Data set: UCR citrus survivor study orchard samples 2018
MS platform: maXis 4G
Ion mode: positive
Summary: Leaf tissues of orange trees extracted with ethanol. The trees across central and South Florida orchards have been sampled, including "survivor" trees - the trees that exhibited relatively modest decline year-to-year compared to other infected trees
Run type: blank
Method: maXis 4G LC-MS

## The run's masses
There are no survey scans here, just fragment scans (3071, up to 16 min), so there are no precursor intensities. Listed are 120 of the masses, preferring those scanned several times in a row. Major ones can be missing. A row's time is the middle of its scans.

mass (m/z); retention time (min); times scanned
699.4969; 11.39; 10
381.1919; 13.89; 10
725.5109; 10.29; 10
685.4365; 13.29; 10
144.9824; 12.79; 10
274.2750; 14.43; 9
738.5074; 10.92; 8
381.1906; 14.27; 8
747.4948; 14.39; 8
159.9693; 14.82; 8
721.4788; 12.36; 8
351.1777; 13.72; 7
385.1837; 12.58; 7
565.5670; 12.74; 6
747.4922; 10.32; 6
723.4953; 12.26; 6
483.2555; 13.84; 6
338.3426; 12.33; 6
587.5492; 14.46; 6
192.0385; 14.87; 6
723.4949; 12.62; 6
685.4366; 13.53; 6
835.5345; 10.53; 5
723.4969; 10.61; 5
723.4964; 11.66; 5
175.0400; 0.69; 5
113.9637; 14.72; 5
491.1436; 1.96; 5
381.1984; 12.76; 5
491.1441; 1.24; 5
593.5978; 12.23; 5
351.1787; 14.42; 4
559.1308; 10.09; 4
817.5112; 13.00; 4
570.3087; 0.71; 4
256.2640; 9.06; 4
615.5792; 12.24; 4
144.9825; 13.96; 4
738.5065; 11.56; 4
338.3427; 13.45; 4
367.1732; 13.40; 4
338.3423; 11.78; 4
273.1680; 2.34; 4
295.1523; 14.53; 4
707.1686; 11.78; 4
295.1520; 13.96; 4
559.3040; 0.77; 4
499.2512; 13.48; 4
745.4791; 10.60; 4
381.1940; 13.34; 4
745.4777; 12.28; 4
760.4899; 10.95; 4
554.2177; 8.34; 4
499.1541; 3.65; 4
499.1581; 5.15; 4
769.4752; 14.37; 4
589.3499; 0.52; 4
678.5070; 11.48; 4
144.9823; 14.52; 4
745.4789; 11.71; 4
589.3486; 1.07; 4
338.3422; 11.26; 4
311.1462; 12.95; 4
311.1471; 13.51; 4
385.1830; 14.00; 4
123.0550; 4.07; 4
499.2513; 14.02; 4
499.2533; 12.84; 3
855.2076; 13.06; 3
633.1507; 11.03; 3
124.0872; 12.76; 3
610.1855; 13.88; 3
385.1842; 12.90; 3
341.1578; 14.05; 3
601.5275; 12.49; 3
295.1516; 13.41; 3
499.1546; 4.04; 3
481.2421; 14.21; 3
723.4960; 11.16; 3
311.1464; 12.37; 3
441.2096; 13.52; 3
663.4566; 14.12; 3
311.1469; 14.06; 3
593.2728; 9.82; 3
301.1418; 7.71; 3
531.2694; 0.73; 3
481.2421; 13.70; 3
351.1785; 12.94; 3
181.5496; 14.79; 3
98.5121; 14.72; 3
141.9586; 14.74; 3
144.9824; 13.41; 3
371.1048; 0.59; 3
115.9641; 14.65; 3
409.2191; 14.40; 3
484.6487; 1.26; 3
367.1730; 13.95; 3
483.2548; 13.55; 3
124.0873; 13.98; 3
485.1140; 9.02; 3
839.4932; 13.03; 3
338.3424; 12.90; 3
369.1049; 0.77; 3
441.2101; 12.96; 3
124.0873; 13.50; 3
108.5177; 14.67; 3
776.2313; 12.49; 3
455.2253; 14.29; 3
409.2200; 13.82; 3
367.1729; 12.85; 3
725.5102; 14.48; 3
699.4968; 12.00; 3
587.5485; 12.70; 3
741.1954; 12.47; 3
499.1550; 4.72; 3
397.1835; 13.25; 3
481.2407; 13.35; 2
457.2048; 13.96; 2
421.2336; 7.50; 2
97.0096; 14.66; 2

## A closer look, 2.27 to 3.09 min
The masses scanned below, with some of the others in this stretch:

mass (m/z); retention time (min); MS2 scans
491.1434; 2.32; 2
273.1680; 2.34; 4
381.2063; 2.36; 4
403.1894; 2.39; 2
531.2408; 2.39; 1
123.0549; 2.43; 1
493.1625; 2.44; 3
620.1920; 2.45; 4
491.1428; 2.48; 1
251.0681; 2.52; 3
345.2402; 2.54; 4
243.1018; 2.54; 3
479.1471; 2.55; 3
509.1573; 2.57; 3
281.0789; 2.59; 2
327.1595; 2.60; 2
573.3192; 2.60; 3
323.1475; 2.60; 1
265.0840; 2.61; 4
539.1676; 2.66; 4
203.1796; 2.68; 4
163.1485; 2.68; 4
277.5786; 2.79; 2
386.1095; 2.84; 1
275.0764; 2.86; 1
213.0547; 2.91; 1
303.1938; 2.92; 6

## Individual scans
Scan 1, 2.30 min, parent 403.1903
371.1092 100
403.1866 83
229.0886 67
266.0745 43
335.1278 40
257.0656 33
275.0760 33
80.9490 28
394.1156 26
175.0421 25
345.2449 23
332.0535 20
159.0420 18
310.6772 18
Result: Neutral losses: C5H8 to 335.1278. Formula: undetermined. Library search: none.

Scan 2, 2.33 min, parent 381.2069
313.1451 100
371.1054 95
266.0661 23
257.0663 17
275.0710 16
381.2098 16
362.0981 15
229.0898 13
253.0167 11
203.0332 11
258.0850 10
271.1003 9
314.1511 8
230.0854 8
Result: Neutral losses: C5H8 to 313.1451. Formula: undetermined. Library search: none.

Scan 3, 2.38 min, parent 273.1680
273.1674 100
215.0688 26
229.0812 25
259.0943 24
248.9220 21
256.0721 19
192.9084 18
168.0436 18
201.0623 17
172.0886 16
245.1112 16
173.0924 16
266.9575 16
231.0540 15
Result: Formula: undetermined. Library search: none.

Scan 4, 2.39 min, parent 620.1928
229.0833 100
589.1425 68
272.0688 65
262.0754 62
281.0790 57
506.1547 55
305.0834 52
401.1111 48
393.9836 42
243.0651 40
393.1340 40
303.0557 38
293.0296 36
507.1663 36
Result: Formula: undetermined. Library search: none.

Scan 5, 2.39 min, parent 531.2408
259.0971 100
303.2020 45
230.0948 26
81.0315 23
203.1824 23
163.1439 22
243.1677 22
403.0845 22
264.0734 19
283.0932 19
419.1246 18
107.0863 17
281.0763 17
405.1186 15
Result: Fragments with one fitting formula: 163.1439 C7H19N2O2+, 107.0863 C8H11+. Formula: undetermined. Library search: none.

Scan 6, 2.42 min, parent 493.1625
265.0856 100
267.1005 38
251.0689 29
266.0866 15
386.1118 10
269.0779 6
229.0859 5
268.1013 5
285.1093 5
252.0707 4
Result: Ion C29H26NaO6+, likely [M+Na]+ of C29H26O6; structure open.
Peak formulas, by exact mass:
285.1093 C15H18NaO4+
269.0779 C14H14NaO4+
265.0856 C17H13O3+
251.0689 C14H12NaO3+
229.0859 C14H13O3+

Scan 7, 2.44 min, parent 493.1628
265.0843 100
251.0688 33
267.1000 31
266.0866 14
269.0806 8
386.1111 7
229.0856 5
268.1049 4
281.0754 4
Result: Ion C29H26NaO6+, likely [M+Na]+ of C29H26O6; structure open.
Peak formulas, by exact mass:
269.0806 C16H13O4+
267.1000 C15H16NaO3+
265.0843 C15H14NaO3+
251.0688 C14H12NaO3+
229.0856 C14H13O3+

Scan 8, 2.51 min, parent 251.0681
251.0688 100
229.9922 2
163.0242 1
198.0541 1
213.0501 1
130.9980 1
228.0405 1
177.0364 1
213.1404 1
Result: Composition C14H12NaO3+; not identified further. This ion alone may not settle the call.

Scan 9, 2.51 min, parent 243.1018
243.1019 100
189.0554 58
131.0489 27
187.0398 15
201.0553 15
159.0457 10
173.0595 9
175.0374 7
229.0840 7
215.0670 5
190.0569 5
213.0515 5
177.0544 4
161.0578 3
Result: Composition C15H15O3+; not identified further. This scan alone may not settle the call.
Peak formulas, by exact mass:
243.1019 C15H15O3+ (precursor)
201.0553 C12H9O3+ (loss of C3H6)
189.0554 C11H9O3+ (loss of C4H6)
187.0398 C11H7O3+ (loss of C4H8)
177.0544 C10H9O3+ (loss of C5H6)
173.0595 C11H9O2+ (loss of C4H6O)
131.0489 C9H7O+ (loss of C6H8O2)
Ranked candidates:
Auraptenol, C=C(C)C(O)Cc1c(OC)ccc2ccc(=O)oc12 as [M+H-H2O]+ 0.19
Micromarin F, COc1ccc2ccc(=O)oc2c1CC=C(C)CO as [M+H-H2O]+ 0.09
Meranzin, COc1ccc2ccc(=O)oc2c1CC(O)C(C)(C)O as [M+H-2H2O]+ 0.03
other 0.69

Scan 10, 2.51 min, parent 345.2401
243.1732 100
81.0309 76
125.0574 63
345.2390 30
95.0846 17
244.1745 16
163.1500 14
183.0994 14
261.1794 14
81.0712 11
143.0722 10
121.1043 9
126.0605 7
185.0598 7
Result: Ion C20H34NaO3+, likely [M+Na]+ of C20H34O3; structure open.
Peak formulas, by exact mass:
345.2390 C20H34NaO3+ (precursor)
243.1732 C15H24NaO+ (loss of C5H10O2)
183.0994 C8H16NaO3+ (loss of C12H18)
125.0574 C5H10NaO2+
81.0309 C3H6NaO+
Ranked candidates for C20H34O3 [M+Na]+:
CC(C)CC(=O)OC1CC2(C)OC(C)(C)C1CC1C(C)CCC12 0.11
CC1=CCC2(C)CCC(O)(C(C)C)C2C(OC(=O)CC(C)C)C1 0.05
CCC(C)C(=O)OC(C)(C)C12CC3CC(C1)C(C(C)(C)O)(C3)C2 0.04
other 0.80

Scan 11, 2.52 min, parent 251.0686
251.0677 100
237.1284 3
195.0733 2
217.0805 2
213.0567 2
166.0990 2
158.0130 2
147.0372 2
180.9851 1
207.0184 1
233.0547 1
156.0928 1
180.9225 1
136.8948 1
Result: Composition C14H12NaO3+; not identified further. This ion alone may not settle the call.

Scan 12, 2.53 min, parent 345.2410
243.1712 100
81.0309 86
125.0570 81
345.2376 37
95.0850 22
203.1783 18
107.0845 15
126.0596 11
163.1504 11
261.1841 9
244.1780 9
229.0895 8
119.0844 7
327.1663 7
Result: Ion C20H34NaO3+, likely [M+Na]+ of C20H34O3; structure open.
Peak formulas, by exact mass:
243.1712 C15H24NaO+ (loss of C5H10O2)
125.0570 C5H10NaO2+
95.0850 C7H11+
81.0309 C3H6NaO+
Ranked candidates for C20H34O3 [M+Na]+:
CC(C)CC(=O)OC1CC2(C)OC(C)(C)C1CC1C(C)CCC12 0.11
CC1=CCC2(C)CCC(O)(C(C)C)C2C(OC(=O)CC(C)C)C1 0.05
CCC(C)C(=O)OC(C)(C)C12CC3CC(C1)C(C(C)(C)O)(C3)C2 0.04
other 0.80

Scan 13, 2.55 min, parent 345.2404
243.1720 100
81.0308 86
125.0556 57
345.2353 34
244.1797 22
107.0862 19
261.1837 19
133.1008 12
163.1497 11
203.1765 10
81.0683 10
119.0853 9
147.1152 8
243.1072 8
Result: Ion C20H34NaO3+, likely [M+Na]+ of C20H34O3; structure open.
Peak formulas, by exact mass:
261.1837 C15H26NaO2+ (loss of C5H8O)
243.1720 C15H24NaO+ (loss of C5H10O2)
133.1008 C10H13+
119.0853 C9H11+
107.0862 C8H11+
81.0308 C3H6NaO+
Ranked candidates for C20H34O3 [M+Na]+:
CC(C)CC(=O)OC1CC2(C)OC(C)(C)C1CC1C(C)CCC12 0.11
CC1=CCC2(C)CCC(O)(C(C)C)C2C(OC(=O)CC(C)C)C1 0.05
CCC(C)C(=O)OC(C)(C)C12CC3CC(C1)C(C(C)(C)O)(C3)C2 0.04
other 0.80

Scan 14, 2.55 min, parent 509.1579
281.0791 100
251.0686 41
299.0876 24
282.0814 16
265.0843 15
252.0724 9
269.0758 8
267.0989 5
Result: Tentatively Limonin, CC1(C)OC2CC(=O)OCC23C1CC(=O)C1(C)C3CCC2(C)C(c3ccoc3)OC(=O)C3OC321 or a related isomer (C26H30O8, [M+K]+). This ion alone may not settle the call.
Peak formulas, by exact mass:
281.0791 C12H18KO5+
267.0989 C12H20KO4+
265.0843 C12H18KO4+
251.0686 C11H16KO4+

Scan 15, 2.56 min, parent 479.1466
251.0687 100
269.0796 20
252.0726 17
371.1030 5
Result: Composition C28H24NaO6+; not identified further. Likely class: Coumarins and derivatives.
Peak formulas, by exact mass:
371.1030 C25H16NaO2+ (loss of C3H8O4)
269.0796 C14H14NaO4+
251.0687 C14H12NaO3+

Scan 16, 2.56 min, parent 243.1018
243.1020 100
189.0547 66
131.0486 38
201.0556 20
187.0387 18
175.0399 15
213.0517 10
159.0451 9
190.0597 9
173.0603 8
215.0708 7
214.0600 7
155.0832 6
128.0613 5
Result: Composition C15H15O3+; not identified further. Likely class: Coumarins and derivatives.
Peak formulas, by exact mass:
243.1020 C15H15O3+ (precursor)
215.0708 C13H11O3+ (loss of C2H4)
201.0556 C12H9O3+ (loss of C3H6)
189.0547 C11H9O3+ (loss of C4H6)
187.0387 C11H7O3+ (loss of C4H8)
175.0399 C10H7O3+ (loss of C5H8)
173.0603 C11H9O2+ (loss of C4H6O)
159.0451 C10H7O2+ (loss of C5H8O)
131.0486 C9H7O+ (loss of C6H8O2)

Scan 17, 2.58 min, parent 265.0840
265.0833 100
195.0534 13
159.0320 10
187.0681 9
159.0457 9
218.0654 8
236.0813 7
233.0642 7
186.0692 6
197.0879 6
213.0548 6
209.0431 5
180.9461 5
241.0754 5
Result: Composition C15H14NaO3+; not identified further. This ion alone may not settle the call.

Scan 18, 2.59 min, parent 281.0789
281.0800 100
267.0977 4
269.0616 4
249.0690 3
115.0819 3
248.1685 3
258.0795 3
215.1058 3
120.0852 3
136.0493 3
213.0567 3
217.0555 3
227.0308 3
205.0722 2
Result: Best ion formula, uncertain: C15H14NaO4+. This scan alone may not settle the call.

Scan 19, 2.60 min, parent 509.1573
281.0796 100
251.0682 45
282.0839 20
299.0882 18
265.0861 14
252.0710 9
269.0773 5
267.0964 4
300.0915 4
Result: Tentatively Limonin, CC1(C)OC2CC(=O)OCC23C1CC(=O)C1(C)C3CCC2(C)C(c3ccoc3)OC(=O)C3OC321 or a related isomer (C26H30O8, [M+K]+). This ion alone may not settle the call.
Peak formulas, by exact mass:
299.0882 C12H20KO6+
281.0796 C12H18KO5+
265.0861 C17H13O3+
251.0682 C11H16KO4+

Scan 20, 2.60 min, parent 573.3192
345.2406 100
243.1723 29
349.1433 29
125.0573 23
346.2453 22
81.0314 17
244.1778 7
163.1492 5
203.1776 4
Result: Best ion formula, uncertain: C34H46NaO6+.
Peak formulas, by exact mass:
345.2406 C20H34NaO3+
243.1723 C15H24NaO+
163.1492 C12H19+
125.0573 C5H10NaO2+
81.0314 C3H6NaO+

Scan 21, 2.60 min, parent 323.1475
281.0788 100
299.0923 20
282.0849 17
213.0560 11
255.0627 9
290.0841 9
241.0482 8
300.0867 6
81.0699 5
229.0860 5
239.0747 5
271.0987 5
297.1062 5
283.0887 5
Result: Best ion formula, uncertain: C15H24NaO6+. The call may need more than this one scan. Some main peaks are unassigned, so the spectrum may be mixed.

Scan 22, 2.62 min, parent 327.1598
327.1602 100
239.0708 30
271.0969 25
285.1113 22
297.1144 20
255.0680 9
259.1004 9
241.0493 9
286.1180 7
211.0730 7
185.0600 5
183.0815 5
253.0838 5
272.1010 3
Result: Composition C20H23O4+; not identified further. This scan alone may not settle the call.
Peak formulas, by exact mass:
327.1602 C20H23O4+ (precursor)
285.1113 C17H17O4+ (loss of C3H6)
271.0969 C16H15O4+ (loss of C4H8)
241.0493 C14H9O4+ (loss of C6H14)
239.0708 C15H11O3+ (loss of C5H12O)
185.0600 C12H9O2+ (loss of C8H14O2)
183.0815 C13H11O+ (loss of C7H12O3)
Ranked candidates for C20H22O4 [M+H]+:
Dentatin, C=CC(C)(C)c1c2c(c(OC)c3ccc(=O)oc13)C=CC(C)(C)O2 0.26
CC=CCc1c(C=Cc2ccc(O)c(OC)c2)cc(O)cc1OC 0.12
COc1cc(C=Cc2cc(O)c(CC=C(C)C)c(O)c2)ccc1O 0.08
other 0.54

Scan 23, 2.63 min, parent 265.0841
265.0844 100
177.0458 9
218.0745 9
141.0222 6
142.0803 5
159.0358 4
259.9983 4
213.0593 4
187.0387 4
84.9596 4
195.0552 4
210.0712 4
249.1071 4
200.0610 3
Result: Composition C15H14NaO3+; not identified further. This ion alone may not settle the call.

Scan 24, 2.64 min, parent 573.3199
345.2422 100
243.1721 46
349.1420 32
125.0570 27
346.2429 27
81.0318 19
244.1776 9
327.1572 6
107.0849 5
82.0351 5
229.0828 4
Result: Best ion formula, uncertain: C34H46NaO6+.
Peak formulas, by exact mass:
327.1572 C18H24NaO4+
243.1721 C15H24NaO+
229.0828 C12H14NaO3+
125.0570 C5H10NaO2+
107.0849 C8H11+
81.0318 C3H6NaO+

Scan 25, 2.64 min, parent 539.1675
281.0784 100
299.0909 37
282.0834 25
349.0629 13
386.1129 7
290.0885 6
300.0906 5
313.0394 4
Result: Composition C30H28NaO8+; not identified further.
Peak formulas, by exact mass:
281.0784 C15H14NaO4+

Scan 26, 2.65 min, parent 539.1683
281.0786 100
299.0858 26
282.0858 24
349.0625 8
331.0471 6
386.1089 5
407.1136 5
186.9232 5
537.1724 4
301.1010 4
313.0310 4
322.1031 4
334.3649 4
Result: Best ion formula, uncertain: C30H28NaO8+.
Peak formulas, by exact mass:
407.1136 C23H19O7+ (loss of C7H9NaO)
331.0471 C16H11O8+
313.0310 C14H10NaO7+
301.1010 C24H13+
282.0858 C15H15NaO4+•
281.0786 C15H14NaO4+

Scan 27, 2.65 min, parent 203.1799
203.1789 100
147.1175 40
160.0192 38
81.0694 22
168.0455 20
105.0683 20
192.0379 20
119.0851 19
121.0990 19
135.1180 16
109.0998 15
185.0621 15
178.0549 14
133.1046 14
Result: Composition C15H23+; not identified further.

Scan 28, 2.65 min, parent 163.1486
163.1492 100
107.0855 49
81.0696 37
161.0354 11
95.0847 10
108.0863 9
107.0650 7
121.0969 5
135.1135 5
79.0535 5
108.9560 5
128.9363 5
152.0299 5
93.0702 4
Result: Composition C12H19+; not identified further. This scan alone may not settle the call.
Peak formulas, by exact mass:
163.1492 C12H19+ (precursor)
107.0855 C8H11+ (loss of C4H8)
95.0847 C7H11+ (loss of C5H8)
93.0702 C7H9+ (loss of C5H10)
81.0696 C6H9+ (loss of C6H10)
79.0535 C6H7+ (loss of C6H12)

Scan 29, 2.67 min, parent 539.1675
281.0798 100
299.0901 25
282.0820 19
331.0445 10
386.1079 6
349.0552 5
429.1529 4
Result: Composition C30H28NaO8+; not identified further.
Peak formulas, by exact mass:
299.0901 C15H16NaO5+

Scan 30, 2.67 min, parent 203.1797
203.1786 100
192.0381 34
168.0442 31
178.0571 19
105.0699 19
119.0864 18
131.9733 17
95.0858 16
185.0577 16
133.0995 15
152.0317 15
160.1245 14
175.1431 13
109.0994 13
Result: Fragments with one fitting formula: 119.0864 C9H11+, 105.0699 C8H9+, 95.0858 C7H11+. Formula: undetermined. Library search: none.

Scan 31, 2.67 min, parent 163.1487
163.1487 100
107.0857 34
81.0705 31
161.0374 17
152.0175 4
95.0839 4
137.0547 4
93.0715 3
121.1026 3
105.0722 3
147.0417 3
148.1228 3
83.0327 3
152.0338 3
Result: Composition C12H19+; not identified further. This scan alone may not settle the call.
Peak formulas, by exact mass:
163.1487 C12H19+ (precursor)
107.0857 C8H11+ (loss of C4H8)
81.0705 C6H9+ (loss of C6H10)

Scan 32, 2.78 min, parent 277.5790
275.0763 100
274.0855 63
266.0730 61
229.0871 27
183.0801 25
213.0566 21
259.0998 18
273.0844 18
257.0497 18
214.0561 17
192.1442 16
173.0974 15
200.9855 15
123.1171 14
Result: Formula: undetermined. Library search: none.

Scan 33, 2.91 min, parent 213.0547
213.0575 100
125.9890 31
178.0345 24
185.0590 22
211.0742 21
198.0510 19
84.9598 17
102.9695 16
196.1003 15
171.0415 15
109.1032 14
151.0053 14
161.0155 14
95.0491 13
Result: Neutral losses: CO to 185.0590. Formula: undetermined. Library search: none.

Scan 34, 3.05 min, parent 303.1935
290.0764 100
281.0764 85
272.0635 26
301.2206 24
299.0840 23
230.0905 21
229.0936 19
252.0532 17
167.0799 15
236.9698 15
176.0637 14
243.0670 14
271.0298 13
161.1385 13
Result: Formula: undetermined. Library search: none.

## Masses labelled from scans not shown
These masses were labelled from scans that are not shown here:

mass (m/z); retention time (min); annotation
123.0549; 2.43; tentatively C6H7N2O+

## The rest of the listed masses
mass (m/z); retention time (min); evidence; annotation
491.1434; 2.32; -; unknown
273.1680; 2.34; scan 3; unknown
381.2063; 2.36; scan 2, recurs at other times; unknown (perhaps background, or a peak's tail)
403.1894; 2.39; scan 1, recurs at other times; unknown (perhaps background, or a peak's tail)
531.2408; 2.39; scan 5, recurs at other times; unknown (perhaps background, or a peak's tail)
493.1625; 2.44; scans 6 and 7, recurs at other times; probably C29H26O6 [M+Na]+ (perhaps background, or a peak's tail)
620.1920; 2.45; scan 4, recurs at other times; unknown (perhaps background, or a peak's tail)
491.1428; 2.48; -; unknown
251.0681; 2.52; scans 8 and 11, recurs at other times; probably C14H12NaO3+ (perhaps background, or a peak's tail)
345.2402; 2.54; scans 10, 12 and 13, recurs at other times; probably C20H34O3 [M+Na]+ (perhaps background, or a peak's tail)
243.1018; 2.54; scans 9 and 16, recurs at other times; probably C15H15O3+ (perhaps background, or a peak's tail)
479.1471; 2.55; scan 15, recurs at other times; C28H24NaO6+ (perhaps background, or a peak's tail)
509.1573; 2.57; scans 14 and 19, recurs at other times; tentatively Limonin or an isomer, C26H30O8 [M+K]+ (perhaps background, or a peak's tail)
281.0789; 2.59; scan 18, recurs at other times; tentatively C15H14NaO4+ (perhaps background, or a peak's tail)
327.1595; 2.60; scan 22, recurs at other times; probably C20H23O4+ (perhaps background, or a peak's tail)
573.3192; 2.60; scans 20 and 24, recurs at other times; tentatively C34H46NaO6+ (perhaps background, or a peak's tail)
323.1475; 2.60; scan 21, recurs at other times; tentatively C15H24NaO6+ (the spectrum may be mixed) (perhaps background, or a peak's tail)
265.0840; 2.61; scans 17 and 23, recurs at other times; probably C15H14NaO3+ (perhaps background, or a peak's tail)
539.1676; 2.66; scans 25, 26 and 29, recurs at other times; C30H28NaO8+ (perhaps background, or a peak's tail)
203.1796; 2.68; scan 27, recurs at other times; probably C15H23+ (perhaps background, or a peak's tail)
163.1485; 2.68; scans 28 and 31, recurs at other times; probably C12H19+ (perhaps background, or a peak's tail)
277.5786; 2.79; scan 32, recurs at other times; unknown (perhaps background, or a peak's tail)
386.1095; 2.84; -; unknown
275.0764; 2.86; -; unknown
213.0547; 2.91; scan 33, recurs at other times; unknown (perhaps background, or a peak's tail)
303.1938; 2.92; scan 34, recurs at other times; unknown (perhaps background, or a peak's tail)